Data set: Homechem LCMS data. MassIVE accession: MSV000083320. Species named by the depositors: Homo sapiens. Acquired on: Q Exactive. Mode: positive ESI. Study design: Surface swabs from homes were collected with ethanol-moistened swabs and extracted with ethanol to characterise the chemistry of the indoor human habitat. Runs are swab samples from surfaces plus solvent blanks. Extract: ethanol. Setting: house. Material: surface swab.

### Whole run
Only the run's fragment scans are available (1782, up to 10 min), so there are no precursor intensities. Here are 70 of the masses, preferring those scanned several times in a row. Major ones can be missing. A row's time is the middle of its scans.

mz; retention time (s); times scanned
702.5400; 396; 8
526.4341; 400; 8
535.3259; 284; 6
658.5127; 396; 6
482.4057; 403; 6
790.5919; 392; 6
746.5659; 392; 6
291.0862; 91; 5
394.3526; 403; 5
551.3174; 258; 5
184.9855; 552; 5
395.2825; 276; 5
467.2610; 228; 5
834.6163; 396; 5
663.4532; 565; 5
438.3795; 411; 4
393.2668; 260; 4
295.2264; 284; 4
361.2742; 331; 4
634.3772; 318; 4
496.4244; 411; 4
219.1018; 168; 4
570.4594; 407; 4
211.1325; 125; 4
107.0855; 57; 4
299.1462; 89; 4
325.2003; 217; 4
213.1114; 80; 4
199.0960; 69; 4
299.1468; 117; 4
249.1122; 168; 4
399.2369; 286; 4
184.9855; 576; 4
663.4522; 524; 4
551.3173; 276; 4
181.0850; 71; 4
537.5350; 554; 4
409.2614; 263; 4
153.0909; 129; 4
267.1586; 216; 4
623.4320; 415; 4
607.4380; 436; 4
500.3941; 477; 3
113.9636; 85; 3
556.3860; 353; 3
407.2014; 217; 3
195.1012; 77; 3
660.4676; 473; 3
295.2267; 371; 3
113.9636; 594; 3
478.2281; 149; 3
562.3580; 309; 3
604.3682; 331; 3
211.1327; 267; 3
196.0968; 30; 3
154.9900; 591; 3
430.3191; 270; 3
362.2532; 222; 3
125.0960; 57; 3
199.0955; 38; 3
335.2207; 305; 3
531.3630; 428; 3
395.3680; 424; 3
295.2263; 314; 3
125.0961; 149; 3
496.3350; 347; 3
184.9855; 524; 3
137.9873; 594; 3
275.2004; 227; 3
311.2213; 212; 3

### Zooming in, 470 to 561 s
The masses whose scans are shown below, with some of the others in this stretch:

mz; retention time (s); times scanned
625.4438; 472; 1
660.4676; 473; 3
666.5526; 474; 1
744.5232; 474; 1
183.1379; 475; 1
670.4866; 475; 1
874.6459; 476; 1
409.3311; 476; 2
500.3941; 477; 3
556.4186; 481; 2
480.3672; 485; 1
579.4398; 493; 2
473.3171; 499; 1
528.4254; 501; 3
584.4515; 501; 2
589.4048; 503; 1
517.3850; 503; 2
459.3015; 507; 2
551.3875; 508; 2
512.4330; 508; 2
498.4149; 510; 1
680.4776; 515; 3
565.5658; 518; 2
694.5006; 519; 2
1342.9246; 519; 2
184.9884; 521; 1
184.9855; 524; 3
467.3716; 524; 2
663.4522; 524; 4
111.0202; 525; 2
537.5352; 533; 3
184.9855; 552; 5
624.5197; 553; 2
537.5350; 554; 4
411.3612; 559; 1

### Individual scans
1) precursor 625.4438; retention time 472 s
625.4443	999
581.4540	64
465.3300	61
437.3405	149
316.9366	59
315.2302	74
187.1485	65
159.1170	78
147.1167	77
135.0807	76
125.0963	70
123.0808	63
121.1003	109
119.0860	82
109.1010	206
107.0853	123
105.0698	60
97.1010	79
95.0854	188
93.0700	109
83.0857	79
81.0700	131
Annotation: Tentative composition C39H61O6+. A better scan would help confirm this.
Peak formulas, by exact mass: 81.0700: C6H9+ | 83.0857: C6H11+ | 93.0700: C7H9+ | 95.0854: C7H11+ | 97.1010: C7H13+ | 105.0698: C8H9+ | 107.0853: C8H11+ | 109.1010: C8H13+ | 119.0860: C9H11+ | 147.1167: C11H15+ | 159.1170: C12H15+ | 187.1485: C14H19+ | 437.3405: C30H45O2+ | 581.4540: C38H61O4+ (CO2 lost) | 625.4443: C39H61O6+ precursor
Possible structures for C39H60O6 [M+H]+ (probability): CC=C(C)C(=O)OC1CC(C)(C)CC2C3=CCC4C5(C)CCC(OC(=O)CCC)C(C)(C)C5CCC4(C)C3(C)CCC12C(=O)O: 0.08 | CCCC(=O)OC1CCC2(C)C(CCC3(C)C2CC=C2C4CC(C)(C)CC(OC(=O)C=C(C)C)C4(C(=O)O)CCC23C)C1(C)C: 0.07 | CC=C(C)C(=O)OC1CC(C)(C)CC2C3=CCC4C5(C)CCC(OC(=O)C(C)C)C(C)(C)C5CCC4(C)C3(C)CCC12C(=O)O: 0.03 | something else: 0.82

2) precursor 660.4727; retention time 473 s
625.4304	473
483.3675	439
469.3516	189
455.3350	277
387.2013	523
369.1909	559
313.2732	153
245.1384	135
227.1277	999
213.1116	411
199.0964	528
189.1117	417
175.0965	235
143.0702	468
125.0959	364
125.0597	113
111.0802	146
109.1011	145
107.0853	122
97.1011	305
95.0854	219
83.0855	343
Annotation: By mass alone: 143.0702 C7H11O3+, 125.0597 C7H9O2+, 111.0802 C7H11O+, 109.1011 C8H13+, 107.0853 C8H11+, 97.1011 C7H13+, 95.0854 C7H11+, 83.0855 C6H11+.

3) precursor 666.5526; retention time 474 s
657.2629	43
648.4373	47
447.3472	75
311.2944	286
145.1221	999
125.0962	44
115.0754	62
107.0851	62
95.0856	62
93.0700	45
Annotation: Tentative composition C36H76NO9+.
Peak formulas, by exact mass: 93.0700: C7H9+ | 95.0856: C7H11+ | 107.0851: C8H11+ | 115.0754: C6H11O2+ | 145.1221: C8H17O2+ | 311.2944: C20H39O2+
Possible structures for C36H72O9 [M+NH4]+ (probability): CCCCCCCCCCCCCCCCCC(=O)OCCOCCOCCOCCOCCOCCOCCOCCCC: 0.49 | something else: 0.51

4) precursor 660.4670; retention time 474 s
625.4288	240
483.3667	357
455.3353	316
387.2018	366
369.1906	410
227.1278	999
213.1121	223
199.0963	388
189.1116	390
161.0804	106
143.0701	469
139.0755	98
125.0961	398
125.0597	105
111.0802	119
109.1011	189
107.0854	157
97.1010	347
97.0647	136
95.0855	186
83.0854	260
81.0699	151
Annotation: Tentative composition C35H66NO10+.
Peak formulas, by exact mass: 81.0699: C6H9+ | 83.0854: C6H11+ | 95.0855: C7H11+ | 97.0647: C6H9O+ | 97.1010: C7H13+ | 107.0854: C8H11+ | 109.1011: C8H13+ | 111.0802: C7H11O+ | 125.0597: C7H9O2+ | 139.0755: C8H11O2+ | 143.0701: C7H11O3+ | 161.0804: C7H13O4+ | 189.1116: C9H17O4+ | 199.0963: C10H15O4+ | 213.1121: C11H17O4+ | 227.1278: C12H19O4+ | 387.2018: C19H31O8+ | 455.3353: C26H47O6+ | 483.3667: C28H51O6+ | 625.4288: C35H61O9+ (H2O + NH3 lost)

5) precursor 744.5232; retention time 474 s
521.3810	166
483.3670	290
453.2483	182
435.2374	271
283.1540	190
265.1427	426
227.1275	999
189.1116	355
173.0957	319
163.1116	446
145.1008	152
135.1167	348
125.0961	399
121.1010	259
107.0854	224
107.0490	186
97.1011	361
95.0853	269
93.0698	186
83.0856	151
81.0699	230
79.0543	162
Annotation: Tentative composition C40H74NO11+.
Peak formulas, by exact mass: 79.0543: C6H7+ | 81.0699: C6H9+ | 83.0856: C6H11+ | 93.0698: C7H9+ | 95.0853: C7H11+ | 97.1011: C7H13+ | 107.0490: C7H7O+ | 107.0854: C8H11+ | 135.1167: C10H15+ | 145.1008: C11H13+ | 163.1116: C11H15O+ | 173.0957: C12H13O+ | 189.1116: C9H17O4+ | 227.1275: C12H19O4+ | 265.1427: C15H21O4+ | 283.1540: C15H23O5+ | 483.3670: C28H51O6+

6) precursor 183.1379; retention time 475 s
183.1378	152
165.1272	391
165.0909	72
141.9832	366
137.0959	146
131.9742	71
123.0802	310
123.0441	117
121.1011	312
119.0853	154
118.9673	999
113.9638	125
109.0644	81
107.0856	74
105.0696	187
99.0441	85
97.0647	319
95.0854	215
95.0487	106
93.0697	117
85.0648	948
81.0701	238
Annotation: Composition C11H19O2+; not identified further.
Peak formulas, by exact mass: 81.0701: C6H9+ | 85.0648: C5H9O+ (C6H10O lost) | 93.0697: C7H9+ (C4H10O2 lost) | 95.0487: C6H7O+ (C5H12O lost) | 95.0854: C7H11+ (C4H8O2 lost) | 97.0647: C6H9O+ (C5H10O lost) | 99.0441: C5H7O2+ (C6H12 lost) | 105.0696: C8H9+ | 107.0856: C8H11+ (C3H8O2 lost) | 109.0644: C7H9O+ (C4H10O lost) | 119.0853: C9H11+ | 137.0959: C9H13O+ (C2H6O lost) | 165.1272: C11H17O+ (H2O lost) | 183.1378: C11H19O2+ precursor

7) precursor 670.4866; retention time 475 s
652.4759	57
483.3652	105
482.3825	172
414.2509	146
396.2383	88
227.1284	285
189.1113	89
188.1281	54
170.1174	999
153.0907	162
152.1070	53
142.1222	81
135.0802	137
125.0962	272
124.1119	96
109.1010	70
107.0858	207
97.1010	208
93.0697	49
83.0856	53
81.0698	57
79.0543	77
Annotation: Likely formula C37H67NO9 ([M+H]+, ion C37H68NO9+). Likely class: Glycerolipids.
Peak formulas, by exact mass: 79.0543: C6H7+ | 81.0698: C6H9+ | 83.0856: C6H11+ | 93.0697: C7H9+ | 97.1010: C7H13+ | 107.0858: C8H11+ | 109.1010: C8H13+ | 124.1119: C8H14N+ | 142.1222: C8H16NO+ | 152.1070: C9H14NO+ | 153.0907: C9H13O2+ | 170.1174: C9H16NO2+ | 188.1281: C9H18NO3+ | 189.1113: C9H17O4+ | 227.1284: C12H19O4+ | 396.2383: C21H34NO6+ | 482.3825: C28H52NO5+ | 652.4759: C37H66NO8+ (H2O lost)

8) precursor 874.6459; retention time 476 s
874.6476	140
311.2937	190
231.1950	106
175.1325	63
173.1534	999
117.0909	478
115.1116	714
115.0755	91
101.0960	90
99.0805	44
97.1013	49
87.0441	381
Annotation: Likely formula C44H88O15 ([M+NH4]+, ion C44H92NO15+). A better scan would help confirm this.
Peak formulas, by exact mass: 87.0441: C4H7O2+ | 97.1013: C7H13+ | 99.0805: C6H11O+ | 101.0960: C6H13O+ | 115.0755: C6H11O2+ | 115.1116: C7H15O+ | 117.0909: C6H13O2+ | 173.1534: C10H21O2+ | 175.1325: C9H19O3+ | 231.1950: C13H27O3+ | 311.2937: C20H39O2+ | 874.6476: C44H92NO15+ precursor
Possible structures for C44H88O15 [M+NH4]+ (probability): CCCCCCCCCCCCCCCCCC(=O)OCCOCCOCCOCCOCCOCCOCCOCCOCCOCCOCCOCCOCCO (in silico): 0.17 | something else: 0.83

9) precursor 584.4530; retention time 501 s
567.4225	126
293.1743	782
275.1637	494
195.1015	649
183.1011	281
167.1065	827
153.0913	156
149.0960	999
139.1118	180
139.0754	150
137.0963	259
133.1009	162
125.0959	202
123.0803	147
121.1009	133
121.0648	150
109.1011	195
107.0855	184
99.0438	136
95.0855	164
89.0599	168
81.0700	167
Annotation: Tentative composition C33H62NO7+.
Peak formulas, by exact mass: 81.0700: C6H9+ | 95.0855: C7H11+ | 99.0438: C5H7O2+ | 107.0855: C8H11+ | 109.1011: C8H13+ | 121.0648: C8H9O+ | 137.0963: C9H13O+ | 139.0754: C8H11O2+ | 139.1118: C9H15O+ | 149.0960: C10H13O+ | 153.0913: C9H13O2+ | 167.1065: C10H15O2+ | 183.1011: C10H15O3+ | 195.1015: C11H15O3+ | 275.1637: C17H23O3+ | 293.1743: C17H25O4+

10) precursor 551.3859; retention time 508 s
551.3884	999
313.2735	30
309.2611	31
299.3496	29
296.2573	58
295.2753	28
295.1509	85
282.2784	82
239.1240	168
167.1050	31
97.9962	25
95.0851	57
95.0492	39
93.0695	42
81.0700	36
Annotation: By mass alone: 95.0851 C7H11+, 95.0492 C6H7O+, 93.0695 C7H9+, 81.0700 C6H9+.

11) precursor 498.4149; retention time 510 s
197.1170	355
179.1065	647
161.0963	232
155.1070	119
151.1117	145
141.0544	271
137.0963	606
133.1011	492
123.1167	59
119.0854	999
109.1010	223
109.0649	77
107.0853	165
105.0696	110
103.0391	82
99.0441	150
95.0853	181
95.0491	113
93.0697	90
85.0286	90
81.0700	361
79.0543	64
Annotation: Tentative composition C29H56NO5+.
Peak formulas, by exact mass: 79.0543: C6H7+ | 81.0700: C6H9+ | 85.0286: C4H5O2+ | 93.0697: C7H9+ | 95.0491: C6H7O+ | 95.0853: C7H11+ | 99.0441: C5H7O2+ | 103.0391: C4H7O3+ | 105.0696: C8H9+ | 107.0853: C8H11+ | 109.0649: C7H9O+ | 109.1010: C8H13+ | 119.0854: C9H11+ | 123.1167: C9H15+ | 137.0963: C9H13O+ | 141.0544: C7H9O3+ | 151.1117: C10H15O+ | 155.1070: C9H15O2+ | 161.0963: C11H13O+ | 179.1065: C11H15O2+ | 197.1170: C11H17O3+

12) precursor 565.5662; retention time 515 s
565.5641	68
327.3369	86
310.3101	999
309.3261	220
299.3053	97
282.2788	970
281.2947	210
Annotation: Likely N-[2-(hexadecanoylamino)ethyl]octadecanamide, CCCCCCCCCCCCCCCCCC(=O)NCCNC(=O)CCCCCCCCCCCCCCC or a close isomer (C36H72N2O2, [M+H]+). Likely class: Fatty Acyls.
Peak formulas, by exact mass: 281.2947: C18H37N2+ | 282.2788: C18H36NO+ | 299.3053: C18H39N2O+ | 309.3261: C20H41N2+ | 310.3101: C20H40NO+ | 327.3369: C20H43N2O+ | 565.5641: C36H73N2O2+ precursor

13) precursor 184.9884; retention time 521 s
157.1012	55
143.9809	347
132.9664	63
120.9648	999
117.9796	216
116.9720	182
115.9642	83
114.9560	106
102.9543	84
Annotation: Reads as inorganic or metal-containing ion.

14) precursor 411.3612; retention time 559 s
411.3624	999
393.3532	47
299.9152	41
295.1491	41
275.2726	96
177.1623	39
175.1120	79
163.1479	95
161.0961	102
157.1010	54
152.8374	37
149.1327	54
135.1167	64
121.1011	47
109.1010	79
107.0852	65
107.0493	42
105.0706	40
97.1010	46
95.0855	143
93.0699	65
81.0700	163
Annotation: Tentative composition C29H47O+.
Peak formulas, by exact mass: 81.0700: C6H9+ | 93.0699: C7H9+ | 95.0855: C7H11+ | 97.1010: C7H13+ | 105.0706: C8H9+ | 107.0493: C7H7O+ | 107.0852: C8H11+ | 109.1010: C8H13+ | 135.1167: C10H15+ | 149.1327: C11H17+ | 157.1010: C12H13+ | 161.0961: C11H13O+ | 163.1479: C12H19+ | 175.1120: C12H15O+ | 275.2726: C20H35+ | 411.3624: C29H47O+ precursor

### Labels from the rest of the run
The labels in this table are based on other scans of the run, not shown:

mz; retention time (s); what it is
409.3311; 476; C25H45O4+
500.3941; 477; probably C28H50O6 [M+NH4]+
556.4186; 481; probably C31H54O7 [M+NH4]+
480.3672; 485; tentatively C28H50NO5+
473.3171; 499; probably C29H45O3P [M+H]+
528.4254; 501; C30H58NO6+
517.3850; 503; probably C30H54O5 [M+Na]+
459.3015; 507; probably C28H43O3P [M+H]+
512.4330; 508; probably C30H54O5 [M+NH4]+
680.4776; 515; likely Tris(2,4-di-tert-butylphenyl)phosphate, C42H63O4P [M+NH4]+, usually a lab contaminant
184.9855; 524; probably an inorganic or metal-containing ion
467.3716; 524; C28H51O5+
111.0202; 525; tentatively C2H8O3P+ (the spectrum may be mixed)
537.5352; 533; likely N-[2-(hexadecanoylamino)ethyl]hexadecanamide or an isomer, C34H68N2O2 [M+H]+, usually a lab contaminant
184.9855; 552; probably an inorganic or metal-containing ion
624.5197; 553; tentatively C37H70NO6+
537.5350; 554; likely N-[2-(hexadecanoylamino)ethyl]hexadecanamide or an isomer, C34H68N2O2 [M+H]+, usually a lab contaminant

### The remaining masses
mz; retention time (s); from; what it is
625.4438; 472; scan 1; tentatively C39H61O6+
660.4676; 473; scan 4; tentatively C35H66NO10+
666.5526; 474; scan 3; tentatively C36H76NO9+
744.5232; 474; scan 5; tentatively C40H74NO11+
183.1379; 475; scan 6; C11H19O2+
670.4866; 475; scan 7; probably C37H67NO9 [M+H]+
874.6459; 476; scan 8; probably C44H88O15 [M+NH4]+
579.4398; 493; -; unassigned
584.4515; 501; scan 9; tentatively C33H62NO7+
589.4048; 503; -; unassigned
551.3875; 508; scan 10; unassigned
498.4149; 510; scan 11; tentatively C29H56NO5+
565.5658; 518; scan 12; likely N-[2-(hexadecanoylamino)ethyl]octadecanamide or an isomer, C36H72N2O2 [M+H]+, usually a lab contaminant
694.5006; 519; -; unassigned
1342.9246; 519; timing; probably [2M+NH4]+ of the molecule that gives 680.4776 (likely Tris(2,4-di-tert-butylphenyl)phosphate), usually a lab contaminant
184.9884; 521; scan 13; probably an inorganic or metal-containing ion
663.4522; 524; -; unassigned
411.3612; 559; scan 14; tentatively C29H47O+

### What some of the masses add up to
- At 515 s, 2 masses probably come from one molecule, likely Tris(2,4-di-tert-butylphenyl)phosphate (C42H63O4P), usually a lab contaminant: 680.4776 [M+NH4]+ and 1342.9246 [2M+NH4]+.